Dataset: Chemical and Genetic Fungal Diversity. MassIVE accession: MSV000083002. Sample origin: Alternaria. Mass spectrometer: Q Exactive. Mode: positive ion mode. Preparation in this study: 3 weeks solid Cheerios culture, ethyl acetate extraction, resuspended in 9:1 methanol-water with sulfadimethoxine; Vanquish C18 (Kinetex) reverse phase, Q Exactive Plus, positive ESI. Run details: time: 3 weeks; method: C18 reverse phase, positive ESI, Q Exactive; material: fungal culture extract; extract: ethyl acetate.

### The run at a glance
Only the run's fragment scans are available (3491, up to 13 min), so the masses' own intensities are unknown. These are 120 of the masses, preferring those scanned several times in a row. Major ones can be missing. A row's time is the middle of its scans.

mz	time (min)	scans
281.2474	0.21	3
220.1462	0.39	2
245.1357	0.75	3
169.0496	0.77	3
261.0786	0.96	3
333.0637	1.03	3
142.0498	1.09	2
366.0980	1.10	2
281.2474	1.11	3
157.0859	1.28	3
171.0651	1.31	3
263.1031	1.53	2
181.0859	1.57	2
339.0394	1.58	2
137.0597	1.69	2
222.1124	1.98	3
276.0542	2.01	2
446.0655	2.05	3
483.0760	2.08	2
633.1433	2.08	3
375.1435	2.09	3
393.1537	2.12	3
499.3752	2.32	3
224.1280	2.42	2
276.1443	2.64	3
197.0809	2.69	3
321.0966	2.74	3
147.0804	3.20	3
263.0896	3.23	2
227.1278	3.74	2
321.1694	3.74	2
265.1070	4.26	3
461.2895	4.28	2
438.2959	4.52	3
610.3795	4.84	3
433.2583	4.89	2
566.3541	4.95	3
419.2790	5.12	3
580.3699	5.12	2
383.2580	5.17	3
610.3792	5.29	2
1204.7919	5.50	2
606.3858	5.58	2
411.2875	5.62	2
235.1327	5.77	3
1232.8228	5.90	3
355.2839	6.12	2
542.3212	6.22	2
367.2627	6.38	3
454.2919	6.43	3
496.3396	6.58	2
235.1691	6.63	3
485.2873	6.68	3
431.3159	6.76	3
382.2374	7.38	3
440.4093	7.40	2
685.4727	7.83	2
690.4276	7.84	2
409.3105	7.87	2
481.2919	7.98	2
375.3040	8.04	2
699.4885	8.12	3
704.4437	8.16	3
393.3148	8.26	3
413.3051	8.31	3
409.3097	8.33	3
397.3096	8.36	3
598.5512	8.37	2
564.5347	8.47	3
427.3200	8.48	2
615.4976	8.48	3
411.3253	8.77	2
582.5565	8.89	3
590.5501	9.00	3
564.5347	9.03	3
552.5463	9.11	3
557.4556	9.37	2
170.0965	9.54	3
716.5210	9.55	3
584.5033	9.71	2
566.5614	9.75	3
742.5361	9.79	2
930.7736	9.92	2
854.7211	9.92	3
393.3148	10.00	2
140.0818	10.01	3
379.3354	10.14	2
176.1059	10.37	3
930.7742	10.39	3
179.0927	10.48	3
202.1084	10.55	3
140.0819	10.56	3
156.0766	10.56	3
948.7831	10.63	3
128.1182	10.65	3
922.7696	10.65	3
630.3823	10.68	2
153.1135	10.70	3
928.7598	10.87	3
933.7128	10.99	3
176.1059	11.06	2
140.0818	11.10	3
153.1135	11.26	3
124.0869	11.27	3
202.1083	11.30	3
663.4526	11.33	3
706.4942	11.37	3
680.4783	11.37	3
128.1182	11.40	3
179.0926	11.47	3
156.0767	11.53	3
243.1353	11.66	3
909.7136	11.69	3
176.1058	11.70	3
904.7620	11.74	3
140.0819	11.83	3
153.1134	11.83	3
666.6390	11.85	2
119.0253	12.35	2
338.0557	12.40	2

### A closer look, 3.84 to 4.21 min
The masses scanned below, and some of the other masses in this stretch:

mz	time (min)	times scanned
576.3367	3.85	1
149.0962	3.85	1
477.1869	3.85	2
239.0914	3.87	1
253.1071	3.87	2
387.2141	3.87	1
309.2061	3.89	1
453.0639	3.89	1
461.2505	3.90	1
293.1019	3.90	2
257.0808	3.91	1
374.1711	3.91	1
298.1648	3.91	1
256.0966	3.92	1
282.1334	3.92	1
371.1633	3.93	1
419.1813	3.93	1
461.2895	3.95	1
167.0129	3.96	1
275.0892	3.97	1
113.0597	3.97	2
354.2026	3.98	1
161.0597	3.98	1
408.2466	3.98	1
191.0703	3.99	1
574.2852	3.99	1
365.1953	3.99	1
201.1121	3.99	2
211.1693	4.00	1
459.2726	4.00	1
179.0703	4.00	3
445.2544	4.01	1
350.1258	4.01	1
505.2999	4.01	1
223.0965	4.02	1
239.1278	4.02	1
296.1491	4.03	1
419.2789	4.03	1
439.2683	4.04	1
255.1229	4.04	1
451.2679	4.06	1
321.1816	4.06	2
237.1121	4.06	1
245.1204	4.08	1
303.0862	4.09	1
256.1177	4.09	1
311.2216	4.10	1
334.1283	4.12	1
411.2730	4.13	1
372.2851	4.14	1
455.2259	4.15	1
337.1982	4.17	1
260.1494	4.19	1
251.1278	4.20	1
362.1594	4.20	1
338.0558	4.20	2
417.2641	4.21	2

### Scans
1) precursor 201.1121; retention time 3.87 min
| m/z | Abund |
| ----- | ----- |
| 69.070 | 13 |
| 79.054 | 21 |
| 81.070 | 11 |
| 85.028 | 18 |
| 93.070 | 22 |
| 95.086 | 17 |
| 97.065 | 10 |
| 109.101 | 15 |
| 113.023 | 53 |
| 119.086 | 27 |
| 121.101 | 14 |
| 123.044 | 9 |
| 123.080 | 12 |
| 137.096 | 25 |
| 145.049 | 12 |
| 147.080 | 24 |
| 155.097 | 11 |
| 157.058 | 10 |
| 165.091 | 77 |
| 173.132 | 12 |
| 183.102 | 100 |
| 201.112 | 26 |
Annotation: The ion is C10H17O4+.
Peaks: 201.112 = C10H17O4+ precursor; 183.102 = C10H15O3+ loss of H2O; 165.091 = C10H13O2+ loss of 2 H2O; 147.080 = C10H11O+ loss of 3 H2O; 145.049 = C6H9O4+ loss of C4H8; 137.096 = C9H13O+ loss of CH2O2 + H2O; 123.080 = C8H11O+ loss of C2H6O3; 123.044 = C7H7O2+; 121.101 = C9H13+ loss of CH4O4; 119.086 = C9H11+; 113.023 = C5H5O3+ loss of C5H12O; 109.101 = C8H13+ loss of C2H4O4; 97.065 = C6H9O+ loss of C4H8O3; 95.086 = C7H11+ loss of C3H6O4; 93.070 = C7H9+ loss of C3H8O4; 85.028 = C4H5O2+ loss of C6H12O2; 81.070 = C6H9+ loss of C4H8O4; 79.054 = C6H7+ loss of C4H10O4; 69.070 = C5H9+ loss of C5H8O4

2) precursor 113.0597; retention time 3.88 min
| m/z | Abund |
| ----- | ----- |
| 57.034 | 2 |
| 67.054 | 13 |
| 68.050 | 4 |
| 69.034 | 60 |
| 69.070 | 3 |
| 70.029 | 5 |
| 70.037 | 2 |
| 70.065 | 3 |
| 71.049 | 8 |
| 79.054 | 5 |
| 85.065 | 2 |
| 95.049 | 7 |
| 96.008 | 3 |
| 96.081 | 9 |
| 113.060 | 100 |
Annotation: The ion is C6H9O2+.
Structure candidates for C6H10O3 [M+H-H2O]+, most likely first: (Hydroxyethyl)methacrylate, C=C(C)C(=O)OCCO (0.14); none of these (0.86)
Peaks: 113.060 = C6H9O2+ precursor; 95.049 = C6H7O+ loss of H2O; 71.049 = C4H7O+ loss of C2H2O; 69.070 = C5H9+ loss of CO2; 69.034 = C4H5O+ loss of C2H4O; 67.054 = C5H7+ loss of CH2O2

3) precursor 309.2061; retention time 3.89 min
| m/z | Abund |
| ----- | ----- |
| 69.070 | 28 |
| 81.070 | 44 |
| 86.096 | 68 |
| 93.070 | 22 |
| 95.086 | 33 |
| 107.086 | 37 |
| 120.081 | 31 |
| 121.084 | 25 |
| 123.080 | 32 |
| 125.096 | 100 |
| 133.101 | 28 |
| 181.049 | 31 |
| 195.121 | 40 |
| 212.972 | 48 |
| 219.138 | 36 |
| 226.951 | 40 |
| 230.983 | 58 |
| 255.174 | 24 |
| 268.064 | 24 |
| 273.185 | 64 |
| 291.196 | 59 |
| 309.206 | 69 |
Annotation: Mass differences fit H2O to 291.196, 2 H2O to 273.185, 3 H2O to 255.174. Fragments with one fitting formula: 133.101 C10H13+, 125.096 C8H13O+, 123.080 C8H11O+, 120.081 C8H10N+, 107.086 C8H11+, 95.086 C7H11+, 93.070 C7H9+, 86.096 C5H12N+, 81.070 C6H9+, 69.070 C5H9+. Commonly read as 120.081 (phenylalanine immonium), 86.096 (leucine or isoleucine immonium), though other structures fit.

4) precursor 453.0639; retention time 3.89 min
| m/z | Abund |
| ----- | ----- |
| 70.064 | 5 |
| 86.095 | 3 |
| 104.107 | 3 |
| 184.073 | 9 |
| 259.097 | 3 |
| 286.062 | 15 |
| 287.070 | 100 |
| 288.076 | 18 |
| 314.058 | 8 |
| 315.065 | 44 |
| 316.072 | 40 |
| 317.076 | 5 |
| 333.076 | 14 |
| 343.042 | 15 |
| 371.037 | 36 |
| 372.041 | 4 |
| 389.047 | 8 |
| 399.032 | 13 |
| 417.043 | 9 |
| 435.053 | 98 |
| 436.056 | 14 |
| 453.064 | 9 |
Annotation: Ion C23H17O8S+, likely [M+H]+ of C23H16O8S; structure open.
Peaks: 453.064 = C23H17O8S+ precursor; 435.053 = C23H15O7S+ loss of H2O; 417.043 = C23H13O6S+ loss of 2 H2O; 389.047 = C22H13O5S+ loss of CH2O2 + H2O; 343.042 = C21H11O3S+ loss of C2H6O5; 333.076 = C20H13O5+ loss of C3H4O3S; 316.072 = C20H12O4+•; 315.065 = C20H11O4+ loss of C3H6O4S; 287.070 = C19H11O3+ loss of C4H6O5S; 286.062 = C19H10O3+•

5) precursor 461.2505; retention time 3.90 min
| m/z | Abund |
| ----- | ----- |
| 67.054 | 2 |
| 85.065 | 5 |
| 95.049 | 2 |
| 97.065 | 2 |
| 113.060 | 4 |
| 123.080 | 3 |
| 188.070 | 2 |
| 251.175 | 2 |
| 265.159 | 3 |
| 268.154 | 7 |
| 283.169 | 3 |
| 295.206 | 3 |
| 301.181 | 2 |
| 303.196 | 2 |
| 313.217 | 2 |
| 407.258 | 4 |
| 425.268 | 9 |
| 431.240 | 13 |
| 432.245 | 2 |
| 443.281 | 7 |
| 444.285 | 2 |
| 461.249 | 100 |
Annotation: Mass differences fit CH2O to 431.240. Fragments with one fitting formula: 123.080 C8H11O+, 113.060 C6H9O2+, 97.065 C6H9O+, 95.049 C6H7O+, 85.065 C5H9O+, 67.054 C5H7+.

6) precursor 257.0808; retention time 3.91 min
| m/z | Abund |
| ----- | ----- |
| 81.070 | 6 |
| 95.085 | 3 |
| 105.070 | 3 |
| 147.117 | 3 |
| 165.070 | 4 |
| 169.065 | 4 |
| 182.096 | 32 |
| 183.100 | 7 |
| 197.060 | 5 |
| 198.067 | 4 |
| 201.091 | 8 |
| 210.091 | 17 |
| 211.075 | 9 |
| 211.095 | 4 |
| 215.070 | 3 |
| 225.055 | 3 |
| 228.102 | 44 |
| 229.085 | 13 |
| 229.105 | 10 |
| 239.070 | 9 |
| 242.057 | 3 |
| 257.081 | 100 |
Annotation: The ion is C15H13O4+.

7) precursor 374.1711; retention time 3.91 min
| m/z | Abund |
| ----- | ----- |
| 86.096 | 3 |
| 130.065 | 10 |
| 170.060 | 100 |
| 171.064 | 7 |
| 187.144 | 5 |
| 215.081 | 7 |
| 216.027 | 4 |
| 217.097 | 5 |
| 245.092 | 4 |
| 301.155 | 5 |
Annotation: Tentative composition C19H24N3O5+. A better scan would help confirm this.
Peaks: 301.155 = C17H21N2O3+ loss of C2H3NO2; 217.097 = C12H13N2O2+ loss of C7H11NO3; 215.081 = C12H11N2O2+ loss of C7H13NO3; 187.144 = C9H19N2O2+ loss of C10H5NO3; 170.060 = C11H8NO+; 130.065 = C9H8N+

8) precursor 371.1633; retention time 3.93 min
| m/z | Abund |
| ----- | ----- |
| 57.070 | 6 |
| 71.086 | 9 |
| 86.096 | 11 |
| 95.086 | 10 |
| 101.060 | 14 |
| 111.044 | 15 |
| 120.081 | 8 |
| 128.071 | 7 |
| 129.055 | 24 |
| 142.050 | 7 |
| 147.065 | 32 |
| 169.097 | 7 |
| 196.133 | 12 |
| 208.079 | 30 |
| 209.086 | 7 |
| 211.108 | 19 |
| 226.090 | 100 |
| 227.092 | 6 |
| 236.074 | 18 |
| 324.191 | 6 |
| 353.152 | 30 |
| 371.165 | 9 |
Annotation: Formula candidates: C17H27N2O5S+ 0.81. If right, neutral C17H26N2O5S, [M+H]+. Assuming C17H27N2O5S+: assigned ions: 353.152 C17H25N2O4S+, 236.074 C12H14NO2S+, 226.090 C11H16NO2S+, 211.108 C10H15N2O3+, 208.079 C11H14NOS+, 196.133 C11H18NO2+, 169.097 C8H13N2O2+, 147.065 C6H11O4+, 142.050 C6H8NO3+, 129.055 C6H9O3+, 128.071 C6H10NO2+, 120.081 C8H10N+, 111.044 C6H7O2+, 101.060 C5H9O2+, 95.086 C7H11+, 86.096 C5H12N+, 71.086 C5H11+, 57.070 C4H9+. Mass differences fit H2O to 353.152.

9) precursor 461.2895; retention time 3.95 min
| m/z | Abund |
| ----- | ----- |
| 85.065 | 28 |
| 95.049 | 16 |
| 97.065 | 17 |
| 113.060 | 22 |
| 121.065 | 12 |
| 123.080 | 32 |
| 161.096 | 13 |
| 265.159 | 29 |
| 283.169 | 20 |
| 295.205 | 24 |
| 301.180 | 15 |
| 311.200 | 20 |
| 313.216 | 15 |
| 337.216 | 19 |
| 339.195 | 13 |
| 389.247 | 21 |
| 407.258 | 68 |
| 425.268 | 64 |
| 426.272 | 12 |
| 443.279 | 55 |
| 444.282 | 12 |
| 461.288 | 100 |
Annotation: Mass differences fit H2O to 443.279, 2 H2O to 425.268, 3 H2O to 407.258. Fragments with one fitting formula: 123.080 C8H11O+, 121.065 C8H9O+, 113.060 C6H9O2+, 97.065 C6H9O+, 95.049 C6H7O+, 85.065 C5H9O+.

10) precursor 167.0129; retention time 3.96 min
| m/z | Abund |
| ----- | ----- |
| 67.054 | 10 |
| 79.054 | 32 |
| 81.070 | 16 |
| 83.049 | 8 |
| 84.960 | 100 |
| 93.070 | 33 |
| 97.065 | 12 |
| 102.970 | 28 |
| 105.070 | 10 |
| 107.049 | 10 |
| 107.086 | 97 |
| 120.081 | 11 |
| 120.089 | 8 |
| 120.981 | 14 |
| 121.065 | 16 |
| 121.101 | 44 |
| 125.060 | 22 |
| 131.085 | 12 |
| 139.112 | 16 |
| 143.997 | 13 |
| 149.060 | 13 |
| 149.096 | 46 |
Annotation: Probably not a sample metabolite as such: calcium adduct ion, CaC5H7N2O2+. A better scan would help confirm this.

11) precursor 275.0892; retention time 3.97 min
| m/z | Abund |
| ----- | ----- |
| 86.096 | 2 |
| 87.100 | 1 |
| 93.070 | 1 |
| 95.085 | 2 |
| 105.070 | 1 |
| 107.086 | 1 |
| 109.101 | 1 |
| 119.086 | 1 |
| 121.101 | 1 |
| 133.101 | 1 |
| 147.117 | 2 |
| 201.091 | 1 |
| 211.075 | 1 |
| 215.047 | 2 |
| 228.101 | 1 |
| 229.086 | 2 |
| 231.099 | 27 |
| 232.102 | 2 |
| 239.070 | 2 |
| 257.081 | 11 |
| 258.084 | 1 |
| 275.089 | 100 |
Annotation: Ion C13H16NaO5+, likely [M+Na]+ of C13H16O5; structure open. This ion alone may not settle the call.
Peaks: 275.089 = C13H16NaO5+ precursor; 231.099 = C12H16NaO3+ loss of CO2; 201.091 = C13H13O2+; 147.117 = C11H15+ loss of C2HNaO5; 133.101 = C10H13+ loss of C3H3NaO5; 119.086 = C9H11+ loss of C4H5NaO5; 109.101 = C8H13+ loss of C5H3NaO5; 107.086 = C8H11+ loss of C5H5NaO5; 105.070 = C8H9+ loss of C5H7NaO5; 95.085 = C7H11+ loss of C6H5NaO5; 93.070 = C7H9+ loss of C6H7NaO5

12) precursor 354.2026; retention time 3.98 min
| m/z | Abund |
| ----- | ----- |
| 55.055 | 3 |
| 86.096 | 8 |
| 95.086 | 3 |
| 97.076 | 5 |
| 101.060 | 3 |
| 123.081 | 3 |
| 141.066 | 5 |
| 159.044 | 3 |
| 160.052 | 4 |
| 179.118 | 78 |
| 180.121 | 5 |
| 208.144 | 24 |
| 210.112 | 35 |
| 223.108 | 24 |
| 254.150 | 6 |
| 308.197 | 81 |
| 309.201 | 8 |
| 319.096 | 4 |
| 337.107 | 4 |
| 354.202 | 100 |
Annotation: Formula candidates: C17H28N3O5+ 0.69. If right, neutral C17H27N3O5, [M+H]+. Assuming C17H28N3O5+: fragment formulas: 308.197 C16H26N3O3+, 254.150 C12H20N3O3+, 223.108 C11H15N2O3+, 210.112 C11H16NO3+, 208.144 C11H18N3O+, 179.118 C10H15N2O+, 141.066 C6H9N2O2+, 123.081 C8H11O+, 97.076 C5H9N2+, 86.096 C5H12N+. Mass differences fit CH2O2 to 308.197, C6H10O4 to 208.144.

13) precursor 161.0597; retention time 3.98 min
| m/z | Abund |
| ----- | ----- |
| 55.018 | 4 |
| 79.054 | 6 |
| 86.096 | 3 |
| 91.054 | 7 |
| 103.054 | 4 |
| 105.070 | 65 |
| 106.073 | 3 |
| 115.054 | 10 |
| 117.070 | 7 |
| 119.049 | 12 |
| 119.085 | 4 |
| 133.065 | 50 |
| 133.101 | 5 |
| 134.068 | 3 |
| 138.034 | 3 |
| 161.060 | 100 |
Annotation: The ion is C10H9O2+. Possibly formed in the source.
Peaks: 161.060 = C10H9O2+ precursor; 133.065 = C9H9O+ loss of CO; 119.049 = C8H7O+ loss of C2H2O; 117.070 = C9H9+ loss of CO2; 115.054 = C9H7+ loss of CH2O2; 105.070 = C8H9+ loss of C2O2; 103.054 = C8H7+ loss of C2H2O2; 91.054 = C7H7+ loss of C3H2O2; 79.054 = C6H7+ loss of C4H2O2; 55.018 = C3H3O+ loss of C7H6O

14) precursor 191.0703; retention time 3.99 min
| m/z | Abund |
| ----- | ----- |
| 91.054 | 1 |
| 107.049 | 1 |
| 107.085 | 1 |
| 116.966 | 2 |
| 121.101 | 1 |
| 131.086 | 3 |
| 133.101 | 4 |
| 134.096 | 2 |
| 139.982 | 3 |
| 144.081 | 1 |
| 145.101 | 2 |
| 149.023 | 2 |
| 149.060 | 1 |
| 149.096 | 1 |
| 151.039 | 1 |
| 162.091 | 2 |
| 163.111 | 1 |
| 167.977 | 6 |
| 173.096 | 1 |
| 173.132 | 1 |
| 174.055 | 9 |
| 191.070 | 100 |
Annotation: Tentative composition C11H11O3+. A better scan would help confirm this.

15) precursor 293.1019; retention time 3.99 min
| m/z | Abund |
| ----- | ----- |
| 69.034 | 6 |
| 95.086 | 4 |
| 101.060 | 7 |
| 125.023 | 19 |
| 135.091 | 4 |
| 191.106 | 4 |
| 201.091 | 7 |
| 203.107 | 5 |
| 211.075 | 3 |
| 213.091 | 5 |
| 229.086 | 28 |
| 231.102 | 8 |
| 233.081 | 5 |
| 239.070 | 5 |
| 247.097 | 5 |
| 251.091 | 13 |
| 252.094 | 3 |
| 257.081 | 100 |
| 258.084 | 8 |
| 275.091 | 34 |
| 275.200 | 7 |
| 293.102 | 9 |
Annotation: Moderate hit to Altenuene, COc1cc(O)c2c(c1)C1=CC(O)C(O)CC1(C)OC2=O; C15H16O6 as [M+H]+. The formula is firmer than the structure. Class: Benzopyrans.
Peaks: 293.102 = C15H17O6+ precursor; 275.091 = C15H15O5+ loss of H2O; 257.081 = C15H13O4+ loss of 2 H2O; 247.097 = C14H15O4+ loss of CH2O2; 239.070 = C15H11O3+ loss of 3 H2O; 231.102 = C14H15O3+ loss of CH2O3; 229.086 = C14H13O3+ loss of CH2O2 + H2O; 213.091 = C14H13O2+ loss of CH4O4; 203.107 = C13H15O2+ loss of C2H2O4; 69.034 = C4H5O+

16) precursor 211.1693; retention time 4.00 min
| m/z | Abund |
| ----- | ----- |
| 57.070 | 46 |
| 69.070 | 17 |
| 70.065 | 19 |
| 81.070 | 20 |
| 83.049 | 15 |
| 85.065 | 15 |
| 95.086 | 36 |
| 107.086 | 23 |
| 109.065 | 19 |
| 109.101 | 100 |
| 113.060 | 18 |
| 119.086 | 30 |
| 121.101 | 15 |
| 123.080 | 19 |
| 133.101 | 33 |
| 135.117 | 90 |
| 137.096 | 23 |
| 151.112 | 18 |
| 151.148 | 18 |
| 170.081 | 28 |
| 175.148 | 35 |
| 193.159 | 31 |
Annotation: Mass differences fit H2O to 193.159, 2 H2O to 175.148, C2H4O2 to 151.148. Fragments with one fitting formula: 151.148 C11H19+, 151.112 C10H15O+, 137.096 C9H13O+, 135.117 C10H15+, 123.080 C8H11O+, 121.101 C9H13+, 113.060 C6H9O2+, 109.101 C8H13+, 109.065 C7H9O+, 107.086 C8H11+, 95.086 C7H11+, 85.065 C5H9O+, 83.049 C5H7O+, 81.070 C6H9+, 69.070 C5H9+, 57.070 C4H9+.

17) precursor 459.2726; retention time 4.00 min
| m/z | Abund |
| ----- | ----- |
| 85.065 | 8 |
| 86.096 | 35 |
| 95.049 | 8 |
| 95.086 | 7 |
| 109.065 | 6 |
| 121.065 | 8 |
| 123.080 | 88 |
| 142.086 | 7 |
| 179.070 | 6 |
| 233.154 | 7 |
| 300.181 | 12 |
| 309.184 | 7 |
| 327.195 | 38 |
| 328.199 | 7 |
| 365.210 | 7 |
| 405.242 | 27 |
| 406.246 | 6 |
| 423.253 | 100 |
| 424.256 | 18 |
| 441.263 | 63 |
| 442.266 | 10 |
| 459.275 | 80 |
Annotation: Mass differences fit H2O to 441.263, 2 H2O to 423.253, 3 H2O to 405.242. Fragments with one fitting formula: 142.086 C7H12NO2+, 123.080 C8H11O+, 121.065 C8H9O+, 109.065 C7H9O+, 95.086 C7H11+, 95.049 C6H7O+, 86.096 C5H12N+, 85.065 C5H9O+. Commonly read as 86.096 (leucine or isoleucine immonium), though other structures fit.

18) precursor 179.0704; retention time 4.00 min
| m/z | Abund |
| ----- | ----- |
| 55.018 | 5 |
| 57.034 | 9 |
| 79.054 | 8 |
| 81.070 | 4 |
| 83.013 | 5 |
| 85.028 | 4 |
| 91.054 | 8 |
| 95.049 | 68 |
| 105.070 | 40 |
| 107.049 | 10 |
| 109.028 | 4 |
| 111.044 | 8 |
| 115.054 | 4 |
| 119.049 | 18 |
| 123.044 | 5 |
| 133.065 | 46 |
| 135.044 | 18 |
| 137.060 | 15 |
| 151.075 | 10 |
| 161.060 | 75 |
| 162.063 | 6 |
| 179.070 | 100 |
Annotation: The ion is C10H11O3+.
Peaks: 179.070 = C10H11O3+ precursor; 161.060 = C10H9O2+ loss of H2O; 151.075 = C9H11O2+ loss of CO; 137.060 = C8H9O2+ loss of C2H2O; 135.044 = C8H7O2+ loss of C2H4O; 133.065 = C9H9O+ loss of CH2O2; 123.044 = C7H7O2+ loss of C3H4O; 119.049 = C8H7O+ loss of C2H4O2; 115.054 = C9H7+ loss of CH2O2 + H2O; 111.044 = C6H7O2+ loss of C4H4O; 109.028 = C6H5O2+ loss of C4H6O; 107.049 = C7H7O+ loss of C3H4O2; 105.070 = C8H9+ loss of C2H2O3; 95.049 = C6H7O+ loss of C4H4O2; 91.054 = C7H7+ loss of C3H4O3; 85.028 = C4H5O2+ loss of C6H6O; 83.013 = C4H3O2+ loss of C6H8O; 81.070 = C6H9+ loss of C4H2O3; 79.054 = C6H7+ loss of C4H4O3; 57.034 = C3H5O+ loss of C7H6O2; 55.018 = C3H3O+ loss of C7H8O2

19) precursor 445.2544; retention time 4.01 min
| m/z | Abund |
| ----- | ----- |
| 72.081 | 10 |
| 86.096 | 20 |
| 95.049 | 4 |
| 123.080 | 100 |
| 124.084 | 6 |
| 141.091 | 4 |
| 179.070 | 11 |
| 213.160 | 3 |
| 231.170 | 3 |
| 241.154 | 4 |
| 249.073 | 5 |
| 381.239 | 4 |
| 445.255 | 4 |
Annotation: Formula candidates: C21H37N2O8+ 0.74. If right, neutral C21H36N2O8, [M+H]+. Assuming C21H37N2O8+: fragments: 241.154 C12H21N2O3+, 179.070 C10H11O3+, 123.080 C8H11O+, 86.096 C5H12N+, 72.081 C4H10N+.

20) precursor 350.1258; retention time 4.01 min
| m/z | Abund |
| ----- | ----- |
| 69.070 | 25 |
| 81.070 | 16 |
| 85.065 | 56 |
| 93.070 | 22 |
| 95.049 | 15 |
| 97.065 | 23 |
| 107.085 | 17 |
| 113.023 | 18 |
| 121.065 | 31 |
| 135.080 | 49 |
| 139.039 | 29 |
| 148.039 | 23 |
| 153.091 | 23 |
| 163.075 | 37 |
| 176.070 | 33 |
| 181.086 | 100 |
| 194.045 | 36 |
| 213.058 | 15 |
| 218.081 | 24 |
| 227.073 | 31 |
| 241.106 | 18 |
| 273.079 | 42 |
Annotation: Tentative composition C14H24NO7S+.
Peaks: 273.079 = C12H17O5S+ loss of C2H7NO2; 241.106 = C12H17O5+ loss of C2H7NO2S; 227.073 = C11H15O3S+ loss of C3H9NO4; 218.081 = C12H12NO3+; 213.058 = C10H13O3S+ loss of C4H11NO4; 181.086 = C10H13O3+ loss of C4H11NO4S; 176.070 = C10H10NO2+; 163.075 = C10H11O2+; 153.091 = C9H13O2+ loss of C5H11NO5S; 139.039 = C7H7O3+; 135.080 = C9H11O+; 121.065 = C8H9O+; 113.023 = C5H5O3+; 107.085 = C8H11+; 97.065 = C6H9O+; 95.049 = C6H7O+; 93.070 = C7H9+; 85.065 = C5H9O+; 81.070 = C6H9+; 69.070 = C5H9+

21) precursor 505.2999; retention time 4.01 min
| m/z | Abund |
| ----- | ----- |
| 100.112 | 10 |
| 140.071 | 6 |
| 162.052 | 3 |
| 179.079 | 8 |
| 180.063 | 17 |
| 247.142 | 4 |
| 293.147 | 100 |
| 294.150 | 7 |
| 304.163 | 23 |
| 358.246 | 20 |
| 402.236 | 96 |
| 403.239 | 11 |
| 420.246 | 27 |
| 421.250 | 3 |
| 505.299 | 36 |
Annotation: Ion C24H42N4NaO6+, likely [M+Na]+ of C24H42N4O6; structure open.
Structure candidates for C24H42N4O6 [M+Na]+, most likely first: CCC(C)C(NC(=O)C1CCCN1C(C)=O)C(=O)N(C)C(C(=O)N(C)C(C)C(=O)O)C(C)CC (in silico) (0.13); none of these (0.87)
Peaks: 505.299 = C24H42N4NaO6+ precursor; 420.246 = C20H35N3NaO5+ loss of C4H7NO; 402.236 = C20H33N3NaO4+ loss of C4H9NO2; 358.246 = C19H33N3NaO2+ loss of C5H9NO4; 304.163 = C14H23N3NaO3+; 293.147 = C13H22N2NaO4+; 180.063 = C7H11NNaO3+; 179.079 = C7H12N2NaO2+; 140.071 = C7H10NO2+; 100.112 = C6H14N+

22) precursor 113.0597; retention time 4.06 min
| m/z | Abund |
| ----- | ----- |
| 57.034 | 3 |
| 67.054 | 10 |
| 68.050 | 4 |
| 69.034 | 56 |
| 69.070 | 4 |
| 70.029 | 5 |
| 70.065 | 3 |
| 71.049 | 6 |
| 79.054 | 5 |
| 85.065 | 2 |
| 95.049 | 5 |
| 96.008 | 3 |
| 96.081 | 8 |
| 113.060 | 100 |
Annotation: The ion is C6H9O2+.
Structure candidates for C6H10O3 [M+H-H2O]+, most likely first: (Hydroxyethyl)methacrylate, C=C(C)C(=O)OCCO (0.14); none of these (0.86)
Peaks: 113.060 = C6H9O2+ precursor; 95.049 = C6H7O+ loss of H2O; 71.049 = C4H7O+ loss of C2H2O; 69.070 = C5H9+ loss of CO2; 69.034 = C4H5O+ loss of C2H4O; 67.054 = C5H7+ loss of CH2O2; 57.034 = C3H5O+ loss of C3H4O

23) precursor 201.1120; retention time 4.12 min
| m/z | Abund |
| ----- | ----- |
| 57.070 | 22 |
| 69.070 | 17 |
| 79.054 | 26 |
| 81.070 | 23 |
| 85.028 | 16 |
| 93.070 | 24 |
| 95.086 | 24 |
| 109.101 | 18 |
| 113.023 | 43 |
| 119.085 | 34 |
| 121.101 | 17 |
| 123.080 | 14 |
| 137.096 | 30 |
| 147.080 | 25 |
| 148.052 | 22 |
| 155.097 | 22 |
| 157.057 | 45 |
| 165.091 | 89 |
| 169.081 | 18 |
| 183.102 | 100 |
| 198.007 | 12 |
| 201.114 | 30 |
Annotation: Ion C10H17O4+, likely [M+H]+ of C10H16O4; structure open.
Peaks: 201.114 = C10H17O4+ precursor; 183.102 = C10H15O3+ loss of H2O; 165.091 = C10H13O2+ loss of 2 H2O; 147.080 = C10H11O+ loss of 3 H2O; 137.096 = C9H13O+ loss of CH2O2 + H2O; 123.080 = C8H11O+ loss of C2H6O3; 121.101 = C9H13+ loss of CH4O4; 119.085 = C9H11+; 113.023 = C5H5O3+ loss of C5H12O; 109.101 = C8H13+ loss of C2H4O4; 95.086 = C7H11+ loss of C3H6O4; 93.070 = C7H9+ loss of C3H8O4; 85.028 = C4H5O2+ loss of C6H12O2; 81.070 = C6H9+ loss of C4H8O4; 79.054 = C6H7+ loss of C4H10O4; 69.070 = C5H9+ loss of C5H8O4; 57.070 = C4H9+ loss of C6H8O4

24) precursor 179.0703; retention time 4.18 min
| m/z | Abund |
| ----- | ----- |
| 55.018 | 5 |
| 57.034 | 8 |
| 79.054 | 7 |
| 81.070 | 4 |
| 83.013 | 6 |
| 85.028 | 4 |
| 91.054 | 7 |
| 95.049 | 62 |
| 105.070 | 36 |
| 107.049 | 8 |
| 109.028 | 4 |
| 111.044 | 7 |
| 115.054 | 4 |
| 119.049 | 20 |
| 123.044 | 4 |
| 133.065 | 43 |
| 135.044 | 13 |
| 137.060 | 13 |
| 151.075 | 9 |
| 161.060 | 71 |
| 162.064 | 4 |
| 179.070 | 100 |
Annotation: Ion C10H11O3+, likely [M+H]+ of C10H10O3; structure open.
Peaks: 179.070 = C10H11O3+ precursor; 161.060 = C10H9O2+ loss of H2O; 151.075 = C9H11O2+ loss of CO; 137.060 = C8H9O2+ loss of C2H2O; 135.044 = C8H7O2+ loss of C2H4O; 133.065 = C9H9O+ loss of CH2O2; 123.044 = C7H7O2+ loss of C3H4O; 119.049 = C8H7O+ loss of C2H4O2; 115.054 = C9H7+ loss of CH2O2 + H2O; 111.044 = C6H7O2+ loss of C4H4O; 109.028 = C6H5O2+ loss of C4H6O; 107.049 = C7H7O+ loss of C3H4O2; 105.070 = C8H9+ loss of C2H2O3; 95.049 = C6H7O+ loss of C4H4O2; 91.054 = C7H7+ loss of C3H4O3; 85.028 = C4H5O2+ loss of C6H6O; 83.013 = C4H3O2+ loss of C6H8O; 81.070 = C6H9+ loss of C4H2O3; 79.054 = C6H7+ loss of C4H4O3; 57.034 = C3H5O+ loss of C7H6O2; 55.018 = C3H3O+ loss of C7H8O2

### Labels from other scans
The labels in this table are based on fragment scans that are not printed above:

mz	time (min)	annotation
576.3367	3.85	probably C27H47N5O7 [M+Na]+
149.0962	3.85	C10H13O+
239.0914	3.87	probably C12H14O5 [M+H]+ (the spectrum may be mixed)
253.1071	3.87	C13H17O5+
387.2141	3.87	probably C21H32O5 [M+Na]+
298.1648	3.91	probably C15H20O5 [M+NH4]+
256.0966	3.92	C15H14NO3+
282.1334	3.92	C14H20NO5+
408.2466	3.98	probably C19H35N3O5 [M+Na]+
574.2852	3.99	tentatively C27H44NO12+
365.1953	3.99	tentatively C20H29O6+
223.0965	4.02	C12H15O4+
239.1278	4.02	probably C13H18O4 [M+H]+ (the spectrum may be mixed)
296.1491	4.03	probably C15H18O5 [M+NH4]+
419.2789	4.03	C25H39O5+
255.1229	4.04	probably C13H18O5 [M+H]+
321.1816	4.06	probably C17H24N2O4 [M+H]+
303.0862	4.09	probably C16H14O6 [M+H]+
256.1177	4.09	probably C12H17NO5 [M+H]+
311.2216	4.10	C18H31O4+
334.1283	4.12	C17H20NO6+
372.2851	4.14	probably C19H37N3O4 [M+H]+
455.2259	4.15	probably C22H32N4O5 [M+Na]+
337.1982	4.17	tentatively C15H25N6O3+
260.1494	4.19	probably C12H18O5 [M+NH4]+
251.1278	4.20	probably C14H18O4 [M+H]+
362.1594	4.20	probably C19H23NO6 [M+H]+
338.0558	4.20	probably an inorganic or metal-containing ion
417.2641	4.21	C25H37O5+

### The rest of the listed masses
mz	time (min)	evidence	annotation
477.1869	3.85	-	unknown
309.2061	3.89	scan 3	unknown
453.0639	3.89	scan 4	probably C23H16O8S [M+H]+
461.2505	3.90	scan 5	unknown
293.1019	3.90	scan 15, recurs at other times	tentatively Altenuene or an isomer, C15H16O6 [M+H]+ (perhaps background, or a peak's tail)
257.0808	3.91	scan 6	probably C15H13O4+
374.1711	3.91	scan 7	tentatively C19H24N3O5+
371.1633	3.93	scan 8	unknown
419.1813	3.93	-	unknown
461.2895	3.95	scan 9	unknown
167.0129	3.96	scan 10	probably a calcium adduct ion
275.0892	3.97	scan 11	probably C13H16O5 [M+Na]+
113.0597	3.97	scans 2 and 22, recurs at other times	C6H9O2+ (perhaps background, or a peak's tail)
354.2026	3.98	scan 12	unknown
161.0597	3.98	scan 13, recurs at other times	C10H9O2+ (perhaps background, or a peak's tail)
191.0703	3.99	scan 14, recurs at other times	tentatively C11H11O3+ (perhaps background, or a peak's tail)
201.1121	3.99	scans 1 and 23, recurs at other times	probably C10H16O4 [M+H]+ (perhaps background, or a peak's tail)
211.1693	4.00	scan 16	unknown
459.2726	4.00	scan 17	unknown
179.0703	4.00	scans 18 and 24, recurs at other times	probably C10H10O3 [M+H]+ (perhaps background, or a peak's tail)
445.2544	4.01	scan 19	unknown
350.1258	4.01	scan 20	tentatively C14H24NO7S+
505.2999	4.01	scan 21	probably C24H42N4O6 [M+Na]+
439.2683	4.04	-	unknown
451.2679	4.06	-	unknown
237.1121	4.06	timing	probably [M+H-H2O]+ of the molecule that gives 255.1229 (C13H18O5)
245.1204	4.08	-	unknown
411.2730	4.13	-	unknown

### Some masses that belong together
- At 4.04 min, 2 masses probably come from one molecule, C13H18O5: 255.1229 [M+H]+ and 237.1121 [M+H-H2O]+.